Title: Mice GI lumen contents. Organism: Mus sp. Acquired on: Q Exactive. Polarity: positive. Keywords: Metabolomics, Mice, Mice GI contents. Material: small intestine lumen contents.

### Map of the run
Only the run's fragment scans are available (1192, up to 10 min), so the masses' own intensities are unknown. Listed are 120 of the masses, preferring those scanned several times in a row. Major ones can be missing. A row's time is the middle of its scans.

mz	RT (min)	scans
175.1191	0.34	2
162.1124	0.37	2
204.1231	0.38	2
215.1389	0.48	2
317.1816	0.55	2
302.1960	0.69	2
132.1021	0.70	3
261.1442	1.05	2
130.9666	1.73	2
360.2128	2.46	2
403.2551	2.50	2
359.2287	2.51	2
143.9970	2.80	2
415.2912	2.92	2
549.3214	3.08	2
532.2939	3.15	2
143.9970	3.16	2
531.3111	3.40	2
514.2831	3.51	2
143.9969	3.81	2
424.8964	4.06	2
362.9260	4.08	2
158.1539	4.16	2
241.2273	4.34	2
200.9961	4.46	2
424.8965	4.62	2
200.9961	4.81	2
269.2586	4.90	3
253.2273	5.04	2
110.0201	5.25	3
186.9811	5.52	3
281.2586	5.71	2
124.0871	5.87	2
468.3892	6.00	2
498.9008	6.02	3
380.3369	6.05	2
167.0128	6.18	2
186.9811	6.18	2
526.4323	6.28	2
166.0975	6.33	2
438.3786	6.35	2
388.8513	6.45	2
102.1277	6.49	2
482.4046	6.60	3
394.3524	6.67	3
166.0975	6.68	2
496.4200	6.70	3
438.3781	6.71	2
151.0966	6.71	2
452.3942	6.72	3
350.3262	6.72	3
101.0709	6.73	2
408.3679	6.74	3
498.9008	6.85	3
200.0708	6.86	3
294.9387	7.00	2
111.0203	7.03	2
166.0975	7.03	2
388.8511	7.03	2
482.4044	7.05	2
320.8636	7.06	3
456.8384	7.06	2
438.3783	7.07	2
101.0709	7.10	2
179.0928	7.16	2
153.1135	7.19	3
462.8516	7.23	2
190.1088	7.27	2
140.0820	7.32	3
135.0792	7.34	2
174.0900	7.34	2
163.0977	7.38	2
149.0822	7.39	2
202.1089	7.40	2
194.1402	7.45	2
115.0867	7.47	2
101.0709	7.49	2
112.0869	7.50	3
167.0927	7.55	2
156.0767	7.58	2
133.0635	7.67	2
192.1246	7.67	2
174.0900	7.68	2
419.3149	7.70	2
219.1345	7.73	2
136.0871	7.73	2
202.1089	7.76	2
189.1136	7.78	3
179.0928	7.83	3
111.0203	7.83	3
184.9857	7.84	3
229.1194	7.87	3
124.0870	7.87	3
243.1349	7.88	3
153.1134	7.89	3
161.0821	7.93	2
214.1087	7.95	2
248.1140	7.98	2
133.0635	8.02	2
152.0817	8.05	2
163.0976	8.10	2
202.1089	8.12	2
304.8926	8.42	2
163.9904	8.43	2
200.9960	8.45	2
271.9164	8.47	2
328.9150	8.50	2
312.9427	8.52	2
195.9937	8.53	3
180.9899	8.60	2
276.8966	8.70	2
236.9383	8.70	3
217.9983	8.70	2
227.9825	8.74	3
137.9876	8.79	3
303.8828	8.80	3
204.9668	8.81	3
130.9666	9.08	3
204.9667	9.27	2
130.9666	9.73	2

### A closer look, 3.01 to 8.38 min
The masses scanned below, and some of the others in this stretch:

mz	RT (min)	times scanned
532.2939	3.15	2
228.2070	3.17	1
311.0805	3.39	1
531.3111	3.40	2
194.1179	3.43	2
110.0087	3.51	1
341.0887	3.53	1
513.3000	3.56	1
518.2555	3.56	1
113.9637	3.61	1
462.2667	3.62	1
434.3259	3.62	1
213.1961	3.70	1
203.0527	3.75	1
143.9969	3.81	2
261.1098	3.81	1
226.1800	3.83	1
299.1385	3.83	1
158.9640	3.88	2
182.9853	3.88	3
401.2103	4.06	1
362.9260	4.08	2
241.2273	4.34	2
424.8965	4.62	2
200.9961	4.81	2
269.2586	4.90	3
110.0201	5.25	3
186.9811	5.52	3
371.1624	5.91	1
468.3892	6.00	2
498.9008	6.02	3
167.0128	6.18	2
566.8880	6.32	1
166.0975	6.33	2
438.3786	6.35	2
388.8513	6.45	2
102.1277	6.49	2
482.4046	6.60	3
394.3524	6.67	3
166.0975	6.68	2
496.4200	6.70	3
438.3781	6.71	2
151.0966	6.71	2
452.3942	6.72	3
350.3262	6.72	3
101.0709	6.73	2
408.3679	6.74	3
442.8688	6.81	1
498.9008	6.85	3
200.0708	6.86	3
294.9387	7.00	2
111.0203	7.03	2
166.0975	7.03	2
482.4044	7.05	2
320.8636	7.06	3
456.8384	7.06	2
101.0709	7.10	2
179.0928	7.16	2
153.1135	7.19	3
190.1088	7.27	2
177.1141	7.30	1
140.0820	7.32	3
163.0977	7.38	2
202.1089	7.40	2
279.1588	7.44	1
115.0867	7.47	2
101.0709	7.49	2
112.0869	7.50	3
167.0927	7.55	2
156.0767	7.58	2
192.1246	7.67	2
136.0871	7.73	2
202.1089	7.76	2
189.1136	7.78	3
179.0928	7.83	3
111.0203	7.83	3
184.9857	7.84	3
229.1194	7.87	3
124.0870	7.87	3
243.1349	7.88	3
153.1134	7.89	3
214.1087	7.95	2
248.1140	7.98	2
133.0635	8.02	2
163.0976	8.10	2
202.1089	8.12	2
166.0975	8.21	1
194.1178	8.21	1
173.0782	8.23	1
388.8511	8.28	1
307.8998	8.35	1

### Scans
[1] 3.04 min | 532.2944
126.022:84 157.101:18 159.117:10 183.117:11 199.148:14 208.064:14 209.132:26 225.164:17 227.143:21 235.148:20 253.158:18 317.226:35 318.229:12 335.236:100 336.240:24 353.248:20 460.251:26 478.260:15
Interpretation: Likely formula C26H45NO8S ([M+H]+, ion C26H46NO8S+). Estimated probability 0.96. Likely class: Steroids and steroid derivatives.
Chance of each structure for C26H45NO8S [M+H]+: 0.04 CC(CCC(=O)NCCS(=O)(=O)O)C1CCC2(O)C3C(O)CC4CC(O)CC(O)C4(C)C3CCC12C; 0.03 CC(CCC(=O)NCCS(=O)(=O)O)C1CCC2C3C(O)C(O)C4CC(O)CCC4(C)C3CC(O)C12C (in silico); 0.03 CC(CCC(=O)NCCS(=O)(=O)O)C1CCC2C3C(O)CC4CC(O)CC(O)C4(C)C3CC(O)C12C (in silico); 0.90 not listed

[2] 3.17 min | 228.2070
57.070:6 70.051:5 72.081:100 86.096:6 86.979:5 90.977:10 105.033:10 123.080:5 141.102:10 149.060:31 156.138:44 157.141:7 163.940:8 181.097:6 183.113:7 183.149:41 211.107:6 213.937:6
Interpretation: Composition C12H26N3O+; not identified further. Estimated probability 0.92.

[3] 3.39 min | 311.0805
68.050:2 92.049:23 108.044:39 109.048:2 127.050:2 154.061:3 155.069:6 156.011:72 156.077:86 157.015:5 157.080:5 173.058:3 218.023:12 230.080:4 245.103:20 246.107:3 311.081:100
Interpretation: Level 2: Sulfadimethoxine | C12H14N4O4S | [M+H]+ | COc1cc(NS(=O)(=O)c2ccc(N)cc2)nc(OC)n1 The spectrum does not separate it from Sulfadoxine (COc1ncnc(NS(=O)(=O)c2ccc(N)cc2)c1OC). (Benzenoids > Benzene and substituted derivatives)

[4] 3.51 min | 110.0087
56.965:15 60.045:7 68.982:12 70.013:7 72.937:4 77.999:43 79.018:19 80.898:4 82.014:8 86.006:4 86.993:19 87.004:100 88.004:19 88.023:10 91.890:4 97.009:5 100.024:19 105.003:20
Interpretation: Likely magnesium adduct ion: MgC3H4NO2+. Estimated probability 0.94.

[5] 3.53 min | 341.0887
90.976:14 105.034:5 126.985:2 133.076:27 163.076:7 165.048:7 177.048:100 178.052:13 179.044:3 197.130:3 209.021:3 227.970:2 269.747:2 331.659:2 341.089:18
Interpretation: Likely formula C17H16N4S2 ([M+H]+, ion C17H17N4S2+). Estimated probability 0.86. Likely class: Benzimidazoles.
Chance of each structure for C17H16N4S2 [M+H]+: 0.14 Cc1ccc2nc(SCSc3nc4ccc(C)cc4[nH]3)[nH]c2c1 (in silico); 0.08 Cn1c(SCSc2nc3ccccc3n2C)nc2ccccc21; 0.78 not listed

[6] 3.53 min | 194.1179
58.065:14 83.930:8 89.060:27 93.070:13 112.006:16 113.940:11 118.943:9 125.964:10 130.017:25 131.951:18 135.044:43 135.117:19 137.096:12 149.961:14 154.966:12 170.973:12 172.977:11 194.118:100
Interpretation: Neutral losses: C3H9N to 135.044. Best ion formula, uncertain: C11H16NO2+.

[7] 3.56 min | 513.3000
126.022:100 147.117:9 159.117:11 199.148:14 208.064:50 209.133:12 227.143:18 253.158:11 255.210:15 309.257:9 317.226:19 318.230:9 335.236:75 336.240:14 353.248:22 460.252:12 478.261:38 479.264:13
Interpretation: Best ion formula, uncertain: C26H45N2O6S+. Another ion of the same compound would help confirm this. Estimated probability 0.85.

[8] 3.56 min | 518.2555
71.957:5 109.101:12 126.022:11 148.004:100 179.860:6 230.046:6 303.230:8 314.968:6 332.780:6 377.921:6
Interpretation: Likely formula C26H41NO6S ([M+Na]+, ion C26H41NNaO6S+). Estimated probability 0.90. Likely class: Steroids and steroid derivatives. A better scan would help confirm this.

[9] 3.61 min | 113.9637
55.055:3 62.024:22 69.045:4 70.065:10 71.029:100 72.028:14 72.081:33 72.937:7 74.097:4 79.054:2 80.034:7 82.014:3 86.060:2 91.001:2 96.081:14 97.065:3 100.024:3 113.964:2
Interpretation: Unassigned.

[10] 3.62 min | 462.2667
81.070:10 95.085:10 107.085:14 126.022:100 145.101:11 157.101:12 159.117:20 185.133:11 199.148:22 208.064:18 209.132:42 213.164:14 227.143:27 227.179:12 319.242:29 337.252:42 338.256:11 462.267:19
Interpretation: Best ion formula, uncertain: C26H40NO4S+. Possibly formed in the source. Estimated probability 0.64.

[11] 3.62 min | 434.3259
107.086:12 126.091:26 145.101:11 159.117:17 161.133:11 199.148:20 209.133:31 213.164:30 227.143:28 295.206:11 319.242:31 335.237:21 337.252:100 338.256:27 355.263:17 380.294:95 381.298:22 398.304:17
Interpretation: Neutral losses: 2 H2O to 398.304, 3 H2O to 380.294. Tentatively CC(CCC(=O)OCCN)C1CCC2C3C(O)CC4CC(O)CCC4(C)C3CC(O)C12C (C26H45NO5, [M+H-H2O]+). Estimated probability 0.68. Likely class: Steroids and steroid derivatives.
Chance of each structure for C26H45NO5 [M+H-H2O]+: 0.68 CC(CCC(=O)OCCN)C1CCC2C3C(O)CC4CC(O)CCC4(C)C3CC(O)C12C; 0.32 not listed

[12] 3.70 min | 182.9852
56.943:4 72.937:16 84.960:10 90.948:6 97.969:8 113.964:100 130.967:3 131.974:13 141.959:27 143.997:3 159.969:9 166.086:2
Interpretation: Likely inorganic or metal-containing ion. Estimated probability 0.80.

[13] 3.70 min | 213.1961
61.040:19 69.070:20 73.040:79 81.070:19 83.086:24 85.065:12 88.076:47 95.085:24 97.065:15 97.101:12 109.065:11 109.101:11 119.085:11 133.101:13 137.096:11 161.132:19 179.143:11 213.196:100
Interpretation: Best ion formula, uncertain: C12H25N2O+. Estimated probability 0.63.
Chance of each structure for C12H24N2O [M+H]+: 0.11 C=CCCCCCCCCCNC(N)=O (in silico); 0.03 4-ethyl-4-(3-methylpentyl)-1,3-diazinan-2-one, CCC(C)CCC1(CC)CCNC(=O)N1; 0.86 not listed

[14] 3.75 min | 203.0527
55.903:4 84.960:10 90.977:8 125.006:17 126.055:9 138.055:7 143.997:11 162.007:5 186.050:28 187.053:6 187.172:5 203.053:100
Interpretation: Neutral losses: C6H6 to 125.006. Composition C12H11OS+; not identified further. A better scan would help confirm this.

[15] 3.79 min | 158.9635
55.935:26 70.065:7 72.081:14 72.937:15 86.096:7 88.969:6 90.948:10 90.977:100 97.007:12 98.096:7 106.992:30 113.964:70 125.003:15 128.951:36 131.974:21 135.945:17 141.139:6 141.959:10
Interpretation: No annotation.

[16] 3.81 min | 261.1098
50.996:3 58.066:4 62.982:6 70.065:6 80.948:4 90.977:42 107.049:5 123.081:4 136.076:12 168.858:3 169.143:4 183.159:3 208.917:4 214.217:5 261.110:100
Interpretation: Fragments with one fitting formula: 136.076 C8H10NO+, 123.081 C8H11O+, 107.049 C7H7O+, 70.065 C4H8N+, 58.066 C3H8N+. Possible markers: 136.076 (tyrosine immonium), 70.065 (proline immonium).

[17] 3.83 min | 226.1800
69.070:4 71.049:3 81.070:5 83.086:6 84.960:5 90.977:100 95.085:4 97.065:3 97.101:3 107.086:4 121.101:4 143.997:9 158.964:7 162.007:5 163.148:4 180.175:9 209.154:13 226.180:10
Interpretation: Neutral losses: NH3 to 209.154. Best ion formula, uncertain: C13H24NO2+. Some main peaks are unassigned, so the spectrum may be mixed.

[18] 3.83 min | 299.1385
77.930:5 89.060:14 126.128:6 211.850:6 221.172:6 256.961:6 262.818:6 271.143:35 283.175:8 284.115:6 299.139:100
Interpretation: Neutral losses: CO to 271.143. Best ion formula, uncertain: C17H19N2O3+. Estimated probability 0.72.
Chance of each structure for C17H18N2O3 [M+H]+: 0.11 CCc1cc(C=O)c(=O)[nH]c1-c1ccc2c(c1)OCCN2C; 0.89 not listed

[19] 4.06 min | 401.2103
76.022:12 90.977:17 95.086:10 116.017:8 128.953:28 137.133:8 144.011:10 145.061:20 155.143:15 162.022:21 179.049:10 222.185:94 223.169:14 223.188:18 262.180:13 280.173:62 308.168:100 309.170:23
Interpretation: Likely formula C19H32N2O5S ([M+H]+, ion C19H33N2O5S+). Estimated probability 0.78. Likely class: Carboxylic acids and derivatives.

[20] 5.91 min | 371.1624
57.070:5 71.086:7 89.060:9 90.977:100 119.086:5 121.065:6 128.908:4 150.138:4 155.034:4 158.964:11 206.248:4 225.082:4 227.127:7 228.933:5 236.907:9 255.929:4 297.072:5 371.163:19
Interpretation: Fragments with one fitting formula: 121.065 C8H9O+, 119.086 C9H11+, 89.060 C4H9O2+, 71.086 C5H11+.

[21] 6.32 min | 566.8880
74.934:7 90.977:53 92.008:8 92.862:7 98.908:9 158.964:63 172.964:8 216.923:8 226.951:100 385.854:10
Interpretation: Likely salt cluster ion. Estimated probability 0.80.

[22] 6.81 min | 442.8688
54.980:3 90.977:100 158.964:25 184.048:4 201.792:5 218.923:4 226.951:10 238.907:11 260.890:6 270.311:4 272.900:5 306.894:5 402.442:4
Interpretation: Likely inorganic or metal-containing ion. Estimated probability 0.80.

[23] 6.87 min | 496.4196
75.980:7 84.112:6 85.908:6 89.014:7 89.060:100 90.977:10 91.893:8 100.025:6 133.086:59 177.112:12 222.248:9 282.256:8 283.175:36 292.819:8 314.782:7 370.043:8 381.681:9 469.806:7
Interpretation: Fragments with one fitting formula: 133.086 C6H13O3+, 89.060 C4H9O2+. Possible markers: 133.086 (polyethylene glycol unit), 89.060 (polyethylene glycol unit).

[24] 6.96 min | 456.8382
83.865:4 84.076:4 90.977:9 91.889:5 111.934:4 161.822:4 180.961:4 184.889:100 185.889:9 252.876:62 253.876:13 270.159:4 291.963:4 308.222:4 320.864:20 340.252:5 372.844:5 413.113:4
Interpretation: Likely inorganic or metal-containing ion. Estimated probability 0.80.

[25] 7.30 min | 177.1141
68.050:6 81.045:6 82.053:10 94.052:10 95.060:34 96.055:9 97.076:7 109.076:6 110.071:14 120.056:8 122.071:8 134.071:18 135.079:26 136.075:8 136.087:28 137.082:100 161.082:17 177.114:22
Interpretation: Likely formula C9H12N4 ([M+H]+, ion C9H13N4+). Estimated probability 0.87.

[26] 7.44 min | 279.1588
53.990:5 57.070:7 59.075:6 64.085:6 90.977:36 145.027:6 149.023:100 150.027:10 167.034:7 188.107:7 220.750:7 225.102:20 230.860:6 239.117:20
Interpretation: Likely formula C16H22O4 ([M+H]+, ion C16H23O4+). Estimated probability 0.81. Likely class: Benzene and substituted derivatives.
Chance of each structure for C16H22O4 [M+H]+: 0.16 Octyl hydrogen phthalate, CCCCCCCCOC(=O)c1ccccc1C(=O)O; 0.09 Diisobutyl phthalate, CC(C)COC(=O)c1ccccc1C(=O)OCC(C)C; 0.06 Dibutyl phthalate, CCCCOC(=O)c1ccccc1C(=O)OCCCC; 0.69 not listed

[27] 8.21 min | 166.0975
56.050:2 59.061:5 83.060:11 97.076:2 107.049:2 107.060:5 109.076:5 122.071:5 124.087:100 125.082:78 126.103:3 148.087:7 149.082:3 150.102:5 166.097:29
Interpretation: Neutral losses: C2H2O to 124.087. Likely formula C8H11N3O ([M+H]+, ion C8H12N3O+). Estimated probability 0.89.
Chance of each structure for C8H11N3O [M+H]+: 0.09 N-(2,5-dimethylpyrimidin-4-yl)acetamide, CC(=O)Nc1nc(C)ncc1C (in silico); 0.04 CC(=O)Nc1cnc(C)nc1C (in silico); 0.04 CC(=O)Nc1nc(C)cnc1C (in silico); 0.83 not listed

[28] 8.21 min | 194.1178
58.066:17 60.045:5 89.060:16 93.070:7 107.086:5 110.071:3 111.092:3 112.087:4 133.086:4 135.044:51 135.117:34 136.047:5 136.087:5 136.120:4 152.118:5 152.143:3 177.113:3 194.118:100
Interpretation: Neutral losses: C3H9N to 135.044. Best ion formula, uncertain: C11H16NO2+. A better scan would help confirm this. Estimated probability 0.78.
Chance of each structure: 0.24 (3-carboxyphenyl)methyl-trimethylazanium, C[N+](C)(C)Cc1cccc(C(=O)O)c1 as [M]+; 0.13 (4-carboxyphenyl)methyl-trimethylazanium, C[N+](C)(C)Cc1ccc(C(=O)O)cc1 as [M]+; 0.05 1,3-Benzodioxolylbutanamine, CCC(N)Cc1ccc2c(c1)OCO2 as [M+H]+; 0.58 not listed

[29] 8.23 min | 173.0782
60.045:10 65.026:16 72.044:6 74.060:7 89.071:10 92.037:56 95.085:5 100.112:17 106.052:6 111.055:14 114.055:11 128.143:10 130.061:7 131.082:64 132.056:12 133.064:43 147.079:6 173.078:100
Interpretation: Best ion formula, uncertain: C6H14NaO4+. The call may need more than this one scan. Some main peaks are unassigned, so the spectrum may be mixed.

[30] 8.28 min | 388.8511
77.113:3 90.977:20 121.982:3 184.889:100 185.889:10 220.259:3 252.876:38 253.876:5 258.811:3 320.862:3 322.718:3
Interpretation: Likely inorganic or metal-containing ion. Estimated probability 0.80.

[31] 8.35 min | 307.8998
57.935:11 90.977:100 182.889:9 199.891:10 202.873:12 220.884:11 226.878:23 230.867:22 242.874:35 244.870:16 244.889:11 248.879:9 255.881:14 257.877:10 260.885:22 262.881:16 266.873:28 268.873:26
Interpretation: Likely inorganic or metal-containing ion. Estimated probability 0.80.

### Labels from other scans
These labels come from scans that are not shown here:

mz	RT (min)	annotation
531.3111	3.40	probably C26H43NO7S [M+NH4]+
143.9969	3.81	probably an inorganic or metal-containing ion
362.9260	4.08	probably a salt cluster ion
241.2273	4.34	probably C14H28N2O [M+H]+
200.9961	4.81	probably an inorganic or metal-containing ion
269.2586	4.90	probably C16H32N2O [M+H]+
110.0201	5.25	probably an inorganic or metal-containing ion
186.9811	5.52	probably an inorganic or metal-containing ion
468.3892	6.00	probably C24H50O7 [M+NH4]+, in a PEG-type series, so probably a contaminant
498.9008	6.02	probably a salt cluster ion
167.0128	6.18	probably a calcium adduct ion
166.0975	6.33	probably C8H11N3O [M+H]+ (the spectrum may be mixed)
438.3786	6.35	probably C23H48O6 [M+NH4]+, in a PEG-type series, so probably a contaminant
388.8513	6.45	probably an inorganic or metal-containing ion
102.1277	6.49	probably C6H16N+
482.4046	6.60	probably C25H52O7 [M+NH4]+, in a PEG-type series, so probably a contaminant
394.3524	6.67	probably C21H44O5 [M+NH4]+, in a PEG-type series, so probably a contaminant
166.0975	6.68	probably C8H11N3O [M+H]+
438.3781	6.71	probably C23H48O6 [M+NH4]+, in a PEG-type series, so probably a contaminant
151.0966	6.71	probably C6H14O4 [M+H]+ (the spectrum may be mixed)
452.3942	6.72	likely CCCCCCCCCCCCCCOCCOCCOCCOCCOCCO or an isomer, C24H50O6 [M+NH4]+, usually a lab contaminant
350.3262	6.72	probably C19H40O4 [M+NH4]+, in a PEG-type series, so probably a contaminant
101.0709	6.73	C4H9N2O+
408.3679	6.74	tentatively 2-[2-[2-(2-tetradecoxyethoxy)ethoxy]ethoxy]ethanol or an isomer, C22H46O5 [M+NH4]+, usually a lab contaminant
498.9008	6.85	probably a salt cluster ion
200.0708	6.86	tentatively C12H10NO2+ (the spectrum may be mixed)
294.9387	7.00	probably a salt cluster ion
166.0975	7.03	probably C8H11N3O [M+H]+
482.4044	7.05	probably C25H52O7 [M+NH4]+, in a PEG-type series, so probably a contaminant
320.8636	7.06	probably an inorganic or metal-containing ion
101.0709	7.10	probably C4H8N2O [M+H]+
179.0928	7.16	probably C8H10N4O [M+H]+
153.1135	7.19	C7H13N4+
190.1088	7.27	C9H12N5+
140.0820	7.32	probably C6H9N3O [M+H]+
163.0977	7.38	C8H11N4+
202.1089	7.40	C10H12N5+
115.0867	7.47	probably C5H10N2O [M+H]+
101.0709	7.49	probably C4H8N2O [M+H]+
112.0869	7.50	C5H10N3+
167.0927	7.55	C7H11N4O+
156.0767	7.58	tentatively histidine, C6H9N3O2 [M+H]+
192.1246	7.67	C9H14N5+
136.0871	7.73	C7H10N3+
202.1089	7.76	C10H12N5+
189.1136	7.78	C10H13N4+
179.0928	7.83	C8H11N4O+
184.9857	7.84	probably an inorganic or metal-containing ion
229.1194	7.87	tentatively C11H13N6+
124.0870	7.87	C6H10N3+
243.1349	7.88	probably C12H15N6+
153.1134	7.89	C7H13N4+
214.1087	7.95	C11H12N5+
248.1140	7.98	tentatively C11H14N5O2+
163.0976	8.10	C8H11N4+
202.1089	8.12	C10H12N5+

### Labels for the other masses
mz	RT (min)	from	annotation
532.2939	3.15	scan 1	probably C26H45NO8S [M+H]+
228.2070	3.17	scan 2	C12H26N3O+
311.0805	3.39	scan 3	putatively Sulfadimethoxine or an isomer, C12H14N4O4S [M+H]+, often an added standard
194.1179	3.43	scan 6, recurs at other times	tentatively C11H16NO2+ (perhaps background, or a peak's tail)
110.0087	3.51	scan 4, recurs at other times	probably a magnesium adduct ion (perhaps background, or a peak's tail)
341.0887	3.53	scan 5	probably C17H16N4S2 [M+H]+
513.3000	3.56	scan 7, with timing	probably [M+NH4]+ of the molecule that gives 518.2555 (C26H41NO6S)
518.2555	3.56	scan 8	probably C26H41NO6S [M+Na]+
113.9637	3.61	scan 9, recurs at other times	unassigned (perhaps background, or a peak's tail)
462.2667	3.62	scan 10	tentatively C26H40NO4S+
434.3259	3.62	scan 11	tentatively CC(CCC(=O)OCCN)C1CCC2C3C(O)CC4CC(O)CCC4(C)C3CC(O)C12C, C26H45NO5 [M+H-H2O]+
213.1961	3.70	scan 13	tentatively C12H25N2O+
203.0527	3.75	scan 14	probably C12H11OS+
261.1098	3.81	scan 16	unassigned
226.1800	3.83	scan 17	tentatively C13H24NO2+ (the spectrum may be mixed)
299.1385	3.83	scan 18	tentatively C17H19N2O3+
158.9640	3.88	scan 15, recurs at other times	unassigned (perhaps background, or a peak's tail)
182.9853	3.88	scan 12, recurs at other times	probably an inorganic or metal-containing ion (perhaps background, or a peak's tail)
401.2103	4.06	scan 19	probably C19H32N2O5S [M+H]+
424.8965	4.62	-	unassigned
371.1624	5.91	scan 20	unassigned
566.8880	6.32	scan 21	probably a salt cluster ion
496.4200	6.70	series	likely a PEG-type polymer or detergent, in a series 44.026 Da apart in neutral mass
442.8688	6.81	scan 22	probably an inorganic or metal-containing ion
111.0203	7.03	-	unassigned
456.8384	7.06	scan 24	probably an inorganic or metal-containing ion
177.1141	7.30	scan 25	probably C9H12N4 [M+H]+
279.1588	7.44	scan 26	probably C16H22O4 [M+H]+
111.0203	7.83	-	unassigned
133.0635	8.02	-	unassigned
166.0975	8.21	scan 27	probably C8H11N3O [M+H]+
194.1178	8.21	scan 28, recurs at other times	tentatively C11H16NO2+ (perhaps background, or a peak's tail)
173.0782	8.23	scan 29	tentatively C6H14NaO4+ (the spectrum may be mixed)
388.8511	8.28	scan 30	probably an inorganic or metal-containing ion
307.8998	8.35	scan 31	probably an inorganic or metal-containing ion

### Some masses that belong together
- At 3.56 min, 2 masses probably come from one molecule, C26H41NO6S: 518.2555 [M+Na]+ and 513.3000 [M+NH4]+.